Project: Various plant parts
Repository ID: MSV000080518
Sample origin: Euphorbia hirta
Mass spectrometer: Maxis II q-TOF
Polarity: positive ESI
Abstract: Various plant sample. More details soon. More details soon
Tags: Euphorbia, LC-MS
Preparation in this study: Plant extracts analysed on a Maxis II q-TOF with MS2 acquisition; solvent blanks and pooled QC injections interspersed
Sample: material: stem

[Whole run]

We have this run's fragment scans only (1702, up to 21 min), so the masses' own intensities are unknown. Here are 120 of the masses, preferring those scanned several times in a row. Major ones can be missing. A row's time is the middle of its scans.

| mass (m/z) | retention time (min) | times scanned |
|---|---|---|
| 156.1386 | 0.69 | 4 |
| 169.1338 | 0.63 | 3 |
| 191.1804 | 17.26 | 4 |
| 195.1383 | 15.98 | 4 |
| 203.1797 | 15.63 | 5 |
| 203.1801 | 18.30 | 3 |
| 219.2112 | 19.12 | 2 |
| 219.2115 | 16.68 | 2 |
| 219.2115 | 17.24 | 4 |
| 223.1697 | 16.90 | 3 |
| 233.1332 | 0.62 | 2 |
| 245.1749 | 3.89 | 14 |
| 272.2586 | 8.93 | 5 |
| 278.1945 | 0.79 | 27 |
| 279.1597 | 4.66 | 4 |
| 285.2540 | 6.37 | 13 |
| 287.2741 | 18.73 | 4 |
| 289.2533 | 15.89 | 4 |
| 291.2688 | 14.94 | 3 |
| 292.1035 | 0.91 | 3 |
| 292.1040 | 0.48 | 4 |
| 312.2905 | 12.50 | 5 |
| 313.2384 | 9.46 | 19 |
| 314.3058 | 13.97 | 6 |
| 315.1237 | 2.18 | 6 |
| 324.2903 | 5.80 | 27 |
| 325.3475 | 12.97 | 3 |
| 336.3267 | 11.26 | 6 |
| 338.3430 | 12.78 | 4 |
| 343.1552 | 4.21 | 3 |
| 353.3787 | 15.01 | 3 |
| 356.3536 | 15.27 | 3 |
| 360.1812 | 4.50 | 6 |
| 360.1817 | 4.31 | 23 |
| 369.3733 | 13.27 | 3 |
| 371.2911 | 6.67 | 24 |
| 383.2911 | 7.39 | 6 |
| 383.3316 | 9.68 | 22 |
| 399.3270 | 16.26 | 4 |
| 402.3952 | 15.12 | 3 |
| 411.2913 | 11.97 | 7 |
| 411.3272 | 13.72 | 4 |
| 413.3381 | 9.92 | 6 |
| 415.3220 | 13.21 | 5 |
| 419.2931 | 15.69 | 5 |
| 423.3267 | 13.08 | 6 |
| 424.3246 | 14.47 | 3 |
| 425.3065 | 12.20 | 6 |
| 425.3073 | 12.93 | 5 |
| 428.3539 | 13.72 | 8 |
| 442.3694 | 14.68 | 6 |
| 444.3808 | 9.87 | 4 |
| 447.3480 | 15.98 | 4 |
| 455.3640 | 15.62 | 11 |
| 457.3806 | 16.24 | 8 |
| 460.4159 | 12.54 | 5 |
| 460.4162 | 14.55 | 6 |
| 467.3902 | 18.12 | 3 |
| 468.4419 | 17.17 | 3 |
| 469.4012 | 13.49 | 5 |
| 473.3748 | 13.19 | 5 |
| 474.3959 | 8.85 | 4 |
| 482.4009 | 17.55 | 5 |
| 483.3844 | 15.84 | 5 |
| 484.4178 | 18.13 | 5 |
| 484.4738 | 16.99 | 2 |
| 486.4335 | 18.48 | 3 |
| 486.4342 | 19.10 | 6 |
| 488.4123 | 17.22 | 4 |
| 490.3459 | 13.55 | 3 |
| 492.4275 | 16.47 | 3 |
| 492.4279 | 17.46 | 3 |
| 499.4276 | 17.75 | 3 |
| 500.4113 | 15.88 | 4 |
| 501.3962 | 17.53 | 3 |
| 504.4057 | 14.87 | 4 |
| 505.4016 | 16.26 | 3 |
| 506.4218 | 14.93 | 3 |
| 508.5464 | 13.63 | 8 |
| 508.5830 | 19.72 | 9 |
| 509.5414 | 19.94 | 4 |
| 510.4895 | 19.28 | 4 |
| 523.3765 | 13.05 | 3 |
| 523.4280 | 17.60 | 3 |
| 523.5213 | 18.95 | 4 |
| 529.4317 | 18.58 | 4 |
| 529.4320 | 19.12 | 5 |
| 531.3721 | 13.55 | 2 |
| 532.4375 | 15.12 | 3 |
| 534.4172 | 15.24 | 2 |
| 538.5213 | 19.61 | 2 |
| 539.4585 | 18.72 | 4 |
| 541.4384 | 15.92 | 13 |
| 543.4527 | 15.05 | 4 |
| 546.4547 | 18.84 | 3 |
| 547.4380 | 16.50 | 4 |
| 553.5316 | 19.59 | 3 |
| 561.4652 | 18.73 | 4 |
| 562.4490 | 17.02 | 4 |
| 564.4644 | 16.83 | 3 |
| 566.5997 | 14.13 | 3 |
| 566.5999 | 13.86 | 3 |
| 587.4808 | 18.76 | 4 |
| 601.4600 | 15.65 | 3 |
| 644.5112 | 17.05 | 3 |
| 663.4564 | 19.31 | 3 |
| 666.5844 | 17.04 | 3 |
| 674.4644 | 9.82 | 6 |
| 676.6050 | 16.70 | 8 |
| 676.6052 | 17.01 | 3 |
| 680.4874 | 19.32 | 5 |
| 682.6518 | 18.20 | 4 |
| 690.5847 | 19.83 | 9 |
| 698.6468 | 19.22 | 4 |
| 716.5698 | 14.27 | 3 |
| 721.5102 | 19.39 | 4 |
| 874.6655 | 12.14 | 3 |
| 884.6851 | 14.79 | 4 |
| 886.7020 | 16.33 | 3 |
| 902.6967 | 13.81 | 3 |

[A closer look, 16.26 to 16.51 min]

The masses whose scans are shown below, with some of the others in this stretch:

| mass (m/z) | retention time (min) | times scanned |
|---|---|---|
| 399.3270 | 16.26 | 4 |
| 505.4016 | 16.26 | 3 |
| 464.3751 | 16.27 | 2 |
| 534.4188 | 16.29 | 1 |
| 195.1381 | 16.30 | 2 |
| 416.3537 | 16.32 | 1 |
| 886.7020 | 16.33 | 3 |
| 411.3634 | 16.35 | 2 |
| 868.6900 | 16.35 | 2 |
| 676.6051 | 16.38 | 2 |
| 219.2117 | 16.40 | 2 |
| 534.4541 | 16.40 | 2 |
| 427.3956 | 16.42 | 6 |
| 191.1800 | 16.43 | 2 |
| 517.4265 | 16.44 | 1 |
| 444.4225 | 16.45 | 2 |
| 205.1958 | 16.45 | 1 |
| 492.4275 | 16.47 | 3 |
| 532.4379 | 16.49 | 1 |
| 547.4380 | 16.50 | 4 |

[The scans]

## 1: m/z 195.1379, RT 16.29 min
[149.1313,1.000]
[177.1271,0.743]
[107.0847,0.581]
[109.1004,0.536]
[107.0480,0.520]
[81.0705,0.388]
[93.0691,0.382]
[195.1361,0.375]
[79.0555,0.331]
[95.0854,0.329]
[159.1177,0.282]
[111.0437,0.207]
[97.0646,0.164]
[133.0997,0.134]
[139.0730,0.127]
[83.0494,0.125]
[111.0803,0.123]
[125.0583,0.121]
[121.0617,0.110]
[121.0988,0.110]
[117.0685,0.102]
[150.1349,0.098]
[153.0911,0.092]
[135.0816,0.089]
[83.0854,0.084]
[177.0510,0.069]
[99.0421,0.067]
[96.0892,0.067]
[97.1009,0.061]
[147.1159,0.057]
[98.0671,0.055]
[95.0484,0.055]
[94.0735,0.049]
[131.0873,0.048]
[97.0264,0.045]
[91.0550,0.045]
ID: Ion formula C12H19O2+; adduct and structure open.
Peak formulas, by exact mass:
- 81.0705 = C6H9+
- 83.0494 = C5H7O+
- 83.0854 = C6H11+
- 91.0550 = C7H7+
- 93.0691 = C7H9+
- 95.0484 = C6H7O+
- 95.0854 = C7H11+
- 97.0646 = C6H9O+
- 97.1009 = C7H13+
- 107.0480 = C7H7O+
- 107.0847 = C8H11+
- 109.1004 = C8H13+
- 111.0437 = C6H7O2+
- 111.0803 = C7H11O+
- 117.0685 = C9H9+
- 125.0583 = C7H9O2+
- 133.0997 = C10H13+
- 147.1159 = C11H15+
- 153.0911 = C9H13O2+
- 177.1271 = C12H17O+
- 195.1361 = precursor

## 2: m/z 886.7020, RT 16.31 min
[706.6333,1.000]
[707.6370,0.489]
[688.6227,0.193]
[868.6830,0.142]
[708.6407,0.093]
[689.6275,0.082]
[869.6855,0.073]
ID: Probably HexCer 44:2;O5, C50H95NO11, as [M+H]+.
Peak formulas, by exact mass:
- 688.6227 = C44H82NO4+
- 706.6333 = C44H84NO5+
- 868.6830 = C50H94NO10+

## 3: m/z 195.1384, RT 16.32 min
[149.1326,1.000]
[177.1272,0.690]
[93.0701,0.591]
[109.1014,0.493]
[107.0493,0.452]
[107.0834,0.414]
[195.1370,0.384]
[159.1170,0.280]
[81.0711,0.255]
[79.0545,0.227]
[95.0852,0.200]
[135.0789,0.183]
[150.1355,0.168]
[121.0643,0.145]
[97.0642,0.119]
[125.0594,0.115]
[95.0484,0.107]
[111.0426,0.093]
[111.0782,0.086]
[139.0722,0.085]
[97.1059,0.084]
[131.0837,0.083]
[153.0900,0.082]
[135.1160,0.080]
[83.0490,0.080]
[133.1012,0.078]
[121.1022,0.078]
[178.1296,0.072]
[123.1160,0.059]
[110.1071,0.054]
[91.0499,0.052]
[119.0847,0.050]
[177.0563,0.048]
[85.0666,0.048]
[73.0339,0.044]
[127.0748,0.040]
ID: Ion formula C12H19O2+; adduct and structure open.
Peak formulas, by exact mass:
- 79.0545 = C6H7+
- 83.0490 = C5H7O+
- 93.0701 = C7H9+
- 95.0484 = C6H7O+
- 95.0852 = C7H11+
- 97.0642 = C6H9O+
- 107.0493 = C7H7O+
- 109.1014 = C8H13+
- 111.0426 = C6H7O2+
- 119.0847 = C9H11+
- 121.0643 = C8H9O+
- 123.1160 = C9H15+
- 125.0594 = C7H9O2+
- 127.0748 = C7H11O2+
- 133.1012 = C10H13+
- 135.0789 = C9H11O+
- 135.1160 = C10H15+
- 153.0900 = C9H13O2+
- 159.1170 = C12H15+
- 177.1272 = C12H17O+
- 195.1370 = precursor

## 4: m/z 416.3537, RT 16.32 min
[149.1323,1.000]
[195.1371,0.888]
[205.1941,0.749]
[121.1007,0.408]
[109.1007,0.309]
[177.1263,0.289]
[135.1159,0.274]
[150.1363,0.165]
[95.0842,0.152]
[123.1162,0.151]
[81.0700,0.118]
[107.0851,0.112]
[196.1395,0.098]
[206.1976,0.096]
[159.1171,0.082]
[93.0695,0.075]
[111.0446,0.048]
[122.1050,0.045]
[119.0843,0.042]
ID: Ion C27H46NO2+, likely [M+NH4]+ of C27H42O2; structure open.
Peak formulas, by exact mass:
- 81.0700 = C6H9+
- 93.0695 = C7H9+
- 95.0842 = C7H11+
- 107.0851 = C8H11+
- 109.1007 = C8H13+
- 111.0446 = C6H7O2+
- 119.0843 = C9H11+
- 121.1007 = C9H13+
- 123.1162 = C9H15+
- 135.1159 = C10H15+
- 159.1171 = C12H15+
- 177.1263 = C12H17O+
- 195.1371 = C12H19O2+
- 205.1941 = C15H25+

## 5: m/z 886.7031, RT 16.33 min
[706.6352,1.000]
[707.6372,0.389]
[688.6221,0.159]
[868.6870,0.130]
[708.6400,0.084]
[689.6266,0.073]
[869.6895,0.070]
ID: Probably HexCer 44:2;O5, C50H95NO11, as [M+H]+.
Peak formulas, by exact mass:
- 688.6221 = C44H82NO4+
- 706.6352 = C44H84NO5+
- 868.6870 = C50H94NO10+

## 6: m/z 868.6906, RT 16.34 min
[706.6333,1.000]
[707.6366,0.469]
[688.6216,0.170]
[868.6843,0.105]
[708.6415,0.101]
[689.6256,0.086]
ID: Elutes with scan 2, and together they fit one molecule, C50H95NO11, as [M+H]+ there and [M+H-H2O]+ here. The ion is then C50H94NO10+.
Peak formulas, by exact mass:
- 688.6216 = C44H82NO4+
- 706.6333 = C44H84NO5+
- 868.6843 = precursor

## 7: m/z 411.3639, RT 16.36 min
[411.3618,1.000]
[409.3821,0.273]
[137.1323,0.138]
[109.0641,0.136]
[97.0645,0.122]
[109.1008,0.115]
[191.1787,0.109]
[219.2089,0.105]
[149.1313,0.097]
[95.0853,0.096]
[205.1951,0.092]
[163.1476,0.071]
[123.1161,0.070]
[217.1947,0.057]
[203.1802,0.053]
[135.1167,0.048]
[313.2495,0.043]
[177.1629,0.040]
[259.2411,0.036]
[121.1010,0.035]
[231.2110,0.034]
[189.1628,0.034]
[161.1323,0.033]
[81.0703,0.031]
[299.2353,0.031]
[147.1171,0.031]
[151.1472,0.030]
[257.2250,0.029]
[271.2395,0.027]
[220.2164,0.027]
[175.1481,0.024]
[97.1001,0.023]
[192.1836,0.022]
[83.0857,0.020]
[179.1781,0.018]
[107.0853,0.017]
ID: Ion C29H47O+, likely [M+H]+ of C29H46O; structure open. Likely class: Steroids and steroid derivatives.
Peak formulas, by exact mass:
- 81.0703 = C6H9+
- 83.0857 = C6H11+
- 95.0853 = C7H11+
- 97.0645 = C6H9O+
- 97.1001 = C7H13+
- 107.0853 = C8H11+
- 109.0641 = C7H9O+
- 109.1008 = C8H13+
- 121.1010 = C9H13+
- 123.1161 = C9H15+
- 135.1167 = C10H15+
- 137.1323 = C10H17+
- 147.1171 = C11H15+
- 151.1472 = C11H19+
- 161.1323 = C12H17+
- 163.1476 = C12H19+
- 175.1481 = C13H19+
- 177.1629 = C13H21+
- 179.1781 = C13H23+
- 189.1628 = C14H21+
- 191.1787 = C14H23+
- 203.1802 = C15H23+
- 205.1951 = C15H25+
- 217.1947 = C16H25+
- 219.2089 = C16H27+
- 231.2110 = C17H27+
- 257.2250 = C19H29+
- 259.2411 = C19H31+
- 271.2395 = C20H31+
- 299.2353 = C21H31O+
- 313.2495 = C22H33O+
- 411.3618 = precursor

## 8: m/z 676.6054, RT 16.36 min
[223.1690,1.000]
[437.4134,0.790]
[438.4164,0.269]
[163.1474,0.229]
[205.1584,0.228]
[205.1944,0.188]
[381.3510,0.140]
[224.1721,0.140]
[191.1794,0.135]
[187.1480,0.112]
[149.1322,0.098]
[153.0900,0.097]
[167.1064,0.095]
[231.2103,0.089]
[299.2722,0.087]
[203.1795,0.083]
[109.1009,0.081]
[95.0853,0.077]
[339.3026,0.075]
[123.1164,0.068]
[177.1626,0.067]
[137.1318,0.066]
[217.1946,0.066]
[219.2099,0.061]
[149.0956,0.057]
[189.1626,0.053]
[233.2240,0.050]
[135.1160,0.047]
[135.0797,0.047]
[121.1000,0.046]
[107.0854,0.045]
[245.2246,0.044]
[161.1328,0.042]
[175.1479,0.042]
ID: Ion C46H78NO2+, likely [M+NH4]+ of C46H74O2; structure open.
Peak formulas, by exact mass:
- 95.0853 = C7H11+
- 107.0854 = C8H11+
- 109.1009 = C8H13+
- 121.1000 = C9H13+
- 123.1164 = C9H15+
- 135.0797 = C9H11O+
- 135.1160 = C10H15+
- 137.1318 = C10H17+
- 149.0956 = C10H13O+
- 153.0900 = C9H13O2+
- 161.1328 = C12H17+
- 163.1474 = C12H19+
- 167.1064 = C10H15O2+
- 175.1479 = C13H19+
- 177.1626 = C13H21+
- 187.1480 = C14H19+
- 189.1626 = C14H21+
- 191.1794 = C14H23+
- 203.1795 = C15H23+
- 205.1584 = C14H21O+
- 205.1944 = C15H25+
- 217.1946 = C16H25+
- 219.2099 = C16H27+
- 223.1690 = C14H23O2+
- 231.2103 = C17H27+
- 233.2240 = C17H29+
- 245.2246 = C18H29+
- 299.2722 = C22H35+
- 339.3026 = C25H39+
- 381.3510 = C28H45+
- 437.4134 = C32H53+

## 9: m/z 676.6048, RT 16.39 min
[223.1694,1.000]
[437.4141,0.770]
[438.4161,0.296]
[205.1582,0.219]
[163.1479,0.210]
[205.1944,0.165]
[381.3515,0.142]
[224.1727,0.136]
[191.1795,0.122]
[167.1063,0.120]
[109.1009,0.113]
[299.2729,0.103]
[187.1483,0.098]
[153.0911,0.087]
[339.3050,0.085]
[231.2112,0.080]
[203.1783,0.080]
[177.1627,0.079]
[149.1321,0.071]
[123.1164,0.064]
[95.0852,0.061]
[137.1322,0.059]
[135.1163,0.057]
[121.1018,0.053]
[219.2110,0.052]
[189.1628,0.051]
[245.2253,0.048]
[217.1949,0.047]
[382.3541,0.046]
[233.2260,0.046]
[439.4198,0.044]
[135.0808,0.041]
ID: Ion C46H78NO2+, likely [M+NH4]+ of C46H74O2; structure open.
Peak formulas, by exact mass:
- 95.0852 = C7H11+
- 109.1009 = C8H13+
- 121.1018 = C9H13+
- 123.1164 = C9H15+
- 135.0808 = C9H11O+
- 135.1163 = C10H15+
- 137.1322 = C10H17+
- 153.0911 = C9H13O2+
- 163.1479 = C12H19+
- 167.1063 = C10H15O2+
- 177.1627 = C13H21+
- 187.1483 = C14H19+
- 189.1628 = C14H21+
- 191.1795 = C14H23+
- 203.1783 = C15H23+
- 205.1582 = C14H21O+
- 205.1944 = C15H25+
- 217.1949 = C16H25+
- 219.2110 = C16H27+
- 223.1694 = C14H23O2+
- 231.2112 = C17H27+
- 233.2260 = C17H29+
- 245.2253 = C18H29+
- 299.2729 = C22H35+
- 339.3050 = C25H39+
- 381.3515 = C28H45+
- 437.4141 = C32H53+

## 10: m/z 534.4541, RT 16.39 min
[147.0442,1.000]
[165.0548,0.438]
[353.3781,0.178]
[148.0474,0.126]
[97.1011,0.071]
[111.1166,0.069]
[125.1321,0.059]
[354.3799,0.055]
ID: Ion C33H60NO4+, likely [M+NH4]+ of C33H56O4; structure open.
Peak formulas, by exact mass:
- 97.1011 = C7H13+
- 111.1166 = C8H15+
- 125.1321 = C9H17+
- 147.0442 = C9H7O2+
- 165.0548 = C9H9O3+
- 353.3781 = C24H49O+

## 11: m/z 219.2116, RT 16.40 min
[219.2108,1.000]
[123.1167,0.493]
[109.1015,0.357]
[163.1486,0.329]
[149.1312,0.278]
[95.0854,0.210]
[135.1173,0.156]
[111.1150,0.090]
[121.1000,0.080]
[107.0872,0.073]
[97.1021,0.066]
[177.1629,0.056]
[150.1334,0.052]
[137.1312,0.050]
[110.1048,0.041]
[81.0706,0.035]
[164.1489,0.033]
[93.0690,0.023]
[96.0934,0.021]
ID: Ion formula C16H27+; adduct and structure open.
Peak formulas, by exact mass:
- 81.0706 = C6H9+
- 93.0690 = C7H9+
- 95.0854 = C7H11+
- 97.1021 = C7H13+
- 109.1015 = C8H13+
- 121.1000 = C9H13+
- 123.1167 = C9H15+
- 135.1173 = C10H15+
- 137.1312 = C10H17+
- 163.1486 = C12H19+
- 177.1629 = C13H21+
- 219.2108 = precursor

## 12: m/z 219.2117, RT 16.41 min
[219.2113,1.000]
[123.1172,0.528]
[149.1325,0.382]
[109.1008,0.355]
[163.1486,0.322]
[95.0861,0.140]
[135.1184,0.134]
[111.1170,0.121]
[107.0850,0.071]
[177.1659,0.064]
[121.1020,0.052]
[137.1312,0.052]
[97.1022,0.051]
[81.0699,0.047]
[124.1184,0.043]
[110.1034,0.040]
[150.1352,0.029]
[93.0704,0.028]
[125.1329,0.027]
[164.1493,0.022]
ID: Ion formula C16H27+; adduct and structure open.
Peak formulas, by exact mass:
- 81.0699 = C6H9+
- 93.0704 = C7H9+
- 95.0861 = C7H11+
- 107.0850 = C8H11+
- 109.1008 = C8H13+
- 111.1170 = C8H15+
- 121.1020 = C9H13+
- 123.1172 = C9H15+
- 125.1329 = C9H17+
- 137.1312 = C10H17+
- 163.1486 = C12H19+
- 219.2113 = precursor

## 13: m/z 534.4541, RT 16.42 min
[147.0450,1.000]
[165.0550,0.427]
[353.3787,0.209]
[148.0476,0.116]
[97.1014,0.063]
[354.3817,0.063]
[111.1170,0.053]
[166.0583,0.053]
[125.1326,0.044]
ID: Ion C33H60NO4+, likely [M+NH4]+ of C33H56O4; structure open.

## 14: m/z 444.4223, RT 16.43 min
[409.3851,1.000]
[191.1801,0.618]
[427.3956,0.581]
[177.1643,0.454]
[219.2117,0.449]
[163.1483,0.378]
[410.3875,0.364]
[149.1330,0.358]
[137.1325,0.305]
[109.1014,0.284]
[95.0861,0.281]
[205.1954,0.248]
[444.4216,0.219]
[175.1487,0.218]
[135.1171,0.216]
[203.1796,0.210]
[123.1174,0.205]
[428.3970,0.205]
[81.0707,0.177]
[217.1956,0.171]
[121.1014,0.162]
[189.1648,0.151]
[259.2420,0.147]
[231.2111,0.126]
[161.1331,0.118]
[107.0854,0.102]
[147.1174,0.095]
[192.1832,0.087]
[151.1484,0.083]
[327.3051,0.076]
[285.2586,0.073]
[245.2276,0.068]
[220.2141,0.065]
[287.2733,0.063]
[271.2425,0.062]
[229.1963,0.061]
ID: Ion C30H54NO+, likely [M+NH4]+ of C30H50O; structure open. Likely class: Prenol lipids.
Peak formulas, by exact mass:
- 81.0707 = C6H9+
- 95.0861 = C7H11+
- 107.0854 = C8H11+
- 109.1014 = C8H13+
- 121.1014 = C9H13+
- 123.1174 = C9H15+
- 135.1171 = C10H15+
- 137.1325 = C10H17+
- 147.1174 = C11H15+
- 151.1484 = C11H19+
- 161.1331 = C12H17+
- 163.1483 = C12H19+
- 175.1487 = C13H19+
- 177.1643 = C13H21+
- 191.1801 = C14H23+
- 203.1796 = C15H23+
- 205.1954 = C15H25+
- 217.1956 = C16H25+
- 219.2117 = C16H27+
- 231.2111 = C17H27+
- 259.2420 = C19H31+
- 271.2425 = C20H31+
- 285.2586 = C21H33+
- 287.2733 = C21H35+
- 327.3051 = C24H39+
- 444.4216 = precursor

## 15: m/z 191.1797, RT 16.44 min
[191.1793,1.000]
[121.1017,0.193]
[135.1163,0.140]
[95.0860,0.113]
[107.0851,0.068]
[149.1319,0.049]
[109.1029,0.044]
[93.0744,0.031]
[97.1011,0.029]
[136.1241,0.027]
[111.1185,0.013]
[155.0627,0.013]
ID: Ion formula C14H23+; adduct and structure open. Possibly formed in the source.
Peak formulas, by exact mass:
- 95.0860 = C7H11+
- 97.1011 = C7H13+
- 107.0851 = C8H11+
- 121.1017 = C9H13+
- 135.1163 = C10H15+
- 191.1793 = precursor

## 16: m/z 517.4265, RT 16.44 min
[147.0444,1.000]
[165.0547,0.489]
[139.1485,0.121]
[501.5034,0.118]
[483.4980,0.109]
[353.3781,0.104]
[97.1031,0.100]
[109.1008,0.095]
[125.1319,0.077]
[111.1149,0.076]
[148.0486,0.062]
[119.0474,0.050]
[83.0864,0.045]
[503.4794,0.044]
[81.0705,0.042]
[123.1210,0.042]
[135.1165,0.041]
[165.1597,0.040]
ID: Elutes with scan 10, and the two masses fit one molecule, C33H56O4, as [M+NH4]+ there and [M+H]+ here. The ion is then C33H57O4+.
Peak formulas, by exact mass:
- 81.0705 = C6H9+
- 83.0864 = C6H11+
- 109.1008 = C8H13+
- 125.1319 = C9H17+
- 135.1165 = C10H15+
- 139.1485 = C10H19+
- 147.0444 = C9H7O2+
- 165.0547 = C9H9O3+
- 353.3781 = C24H49O+

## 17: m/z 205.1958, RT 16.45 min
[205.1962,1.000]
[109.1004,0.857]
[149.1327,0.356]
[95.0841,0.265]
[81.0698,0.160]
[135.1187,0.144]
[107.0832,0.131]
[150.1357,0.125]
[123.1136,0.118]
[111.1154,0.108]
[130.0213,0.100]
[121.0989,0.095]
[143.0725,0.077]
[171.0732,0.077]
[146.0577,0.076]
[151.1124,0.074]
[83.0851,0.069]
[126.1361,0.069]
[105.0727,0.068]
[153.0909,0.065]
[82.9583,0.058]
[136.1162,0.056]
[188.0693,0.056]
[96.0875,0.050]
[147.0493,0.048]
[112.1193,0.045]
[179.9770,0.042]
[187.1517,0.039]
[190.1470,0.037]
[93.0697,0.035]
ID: Ion formula C15H25+; adduct and structure open. Possibly formed in the source.
Peak formulas, by exact mass:
- 81.0698 = C6H9+
- 83.0851 = C6H11+
- 93.0697 = C7H9+
- 95.0841 = C7H11+
- 109.1004 = C8H13+
- 111.1154 = C8H15+
- 205.1962 = precursor

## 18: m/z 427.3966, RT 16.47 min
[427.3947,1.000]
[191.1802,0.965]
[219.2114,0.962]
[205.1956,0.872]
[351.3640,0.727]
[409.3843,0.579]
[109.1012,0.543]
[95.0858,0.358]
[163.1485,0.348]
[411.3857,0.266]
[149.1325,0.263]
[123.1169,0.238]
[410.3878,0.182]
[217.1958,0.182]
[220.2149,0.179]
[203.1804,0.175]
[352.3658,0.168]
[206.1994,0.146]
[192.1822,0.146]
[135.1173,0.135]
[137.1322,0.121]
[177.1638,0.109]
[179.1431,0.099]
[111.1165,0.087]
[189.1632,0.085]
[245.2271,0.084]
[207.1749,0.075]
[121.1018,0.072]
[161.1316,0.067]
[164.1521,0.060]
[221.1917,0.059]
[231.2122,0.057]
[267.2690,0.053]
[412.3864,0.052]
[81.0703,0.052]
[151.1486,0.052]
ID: Ion C30H51O+, likely [M+H]+ of C30H50O; structure open. Likely class: Prenol lipids.
Peak formulas, by exact mass:
- 81.0703 = C6H9+
- 95.0858 = C7H11+
- 109.1012 = C8H13+
- 111.1165 = C8H15+
- 121.1018 = C9H13+
- 123.1169 = C9H15+
- 135.1173 = C10H15+
- 137.1322 = C10H17+
- 151.1486 = C11H19+
- 161.1316 = C12H17+
- 163.1485 = C12H19+
- 177.1638 = C13H21+
- 179.1431 = C12H19O+
- 189.1632 = C14H21+
- 191.1802 = C14H23+
- 205.1956 = C15H25+
- 207.1749 = C14H23O+
- 217.1958 = C16H25+
- 219.2114 = C16H27+
- 245.2271 = C18H29+
- 267.2690 = C18H35O+
- 409.3843 = C30H49+
- 427.3947 = precursor

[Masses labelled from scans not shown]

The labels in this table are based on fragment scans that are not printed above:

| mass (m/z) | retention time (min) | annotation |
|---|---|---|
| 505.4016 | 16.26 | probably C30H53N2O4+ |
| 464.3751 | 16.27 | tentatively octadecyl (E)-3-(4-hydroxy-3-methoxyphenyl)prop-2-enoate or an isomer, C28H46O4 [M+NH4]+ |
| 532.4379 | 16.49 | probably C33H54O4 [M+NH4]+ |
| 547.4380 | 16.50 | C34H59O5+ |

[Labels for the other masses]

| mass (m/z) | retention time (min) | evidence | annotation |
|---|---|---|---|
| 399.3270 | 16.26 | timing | probably [M+H]+ of the molecule that gives 416.3537 (C27H42O2) |
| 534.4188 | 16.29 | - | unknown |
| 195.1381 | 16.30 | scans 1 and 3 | C12H19O2+ |
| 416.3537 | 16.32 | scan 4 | probably C27H42O2 [M+NH4]+ |
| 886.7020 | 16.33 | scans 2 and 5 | likely HexCer 44:2;O5, C50H95NO11 [M+H]+ |
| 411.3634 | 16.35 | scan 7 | probably C29H46O [M+H]+ |
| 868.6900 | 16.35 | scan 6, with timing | probably [M+H-H2O]+ of the molecule that gives 886.7020 (likely HexCer 44:2;O5) |
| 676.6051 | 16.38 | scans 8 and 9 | probably C46H74O2 [M+NH4]+ |
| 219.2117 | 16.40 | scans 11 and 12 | C16H27+ |
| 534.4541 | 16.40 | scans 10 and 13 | probably C33H56O4 [M+NH4]+ |
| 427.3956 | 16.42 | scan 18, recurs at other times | probably C30H50O [M+H]+ (perhaps background, or a peak's tail) |
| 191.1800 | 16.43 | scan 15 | C14H23+ |
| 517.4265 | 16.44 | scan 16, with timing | probably [M+H]+ of the molecule that gives 534.4541 (C33H56O4) |
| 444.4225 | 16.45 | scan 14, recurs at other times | probably C30H50O [M+NH4]+ (perhaps background, or a peak's tail) |
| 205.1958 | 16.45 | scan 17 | C15H25+ |
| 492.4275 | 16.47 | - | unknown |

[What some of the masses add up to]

- At 16.32 min, 2 masses probably come from one molecule, C27H42O2: 416.3537 [M+NH4]+ and 399.3270 [M+H]+.
- At 16.33 min, 2 masses probably come from one molecule, likely HexCer 44:2;O5 (C50H95NO11): 886.7020 [M+H]+ and 868.6900 [M+H-H2O]+.
- At 16.40 min, 2 masses probably come from one molecule, C33H56O4: 534.4541 [M+NH4]+ and 517.4265 [M+H]+.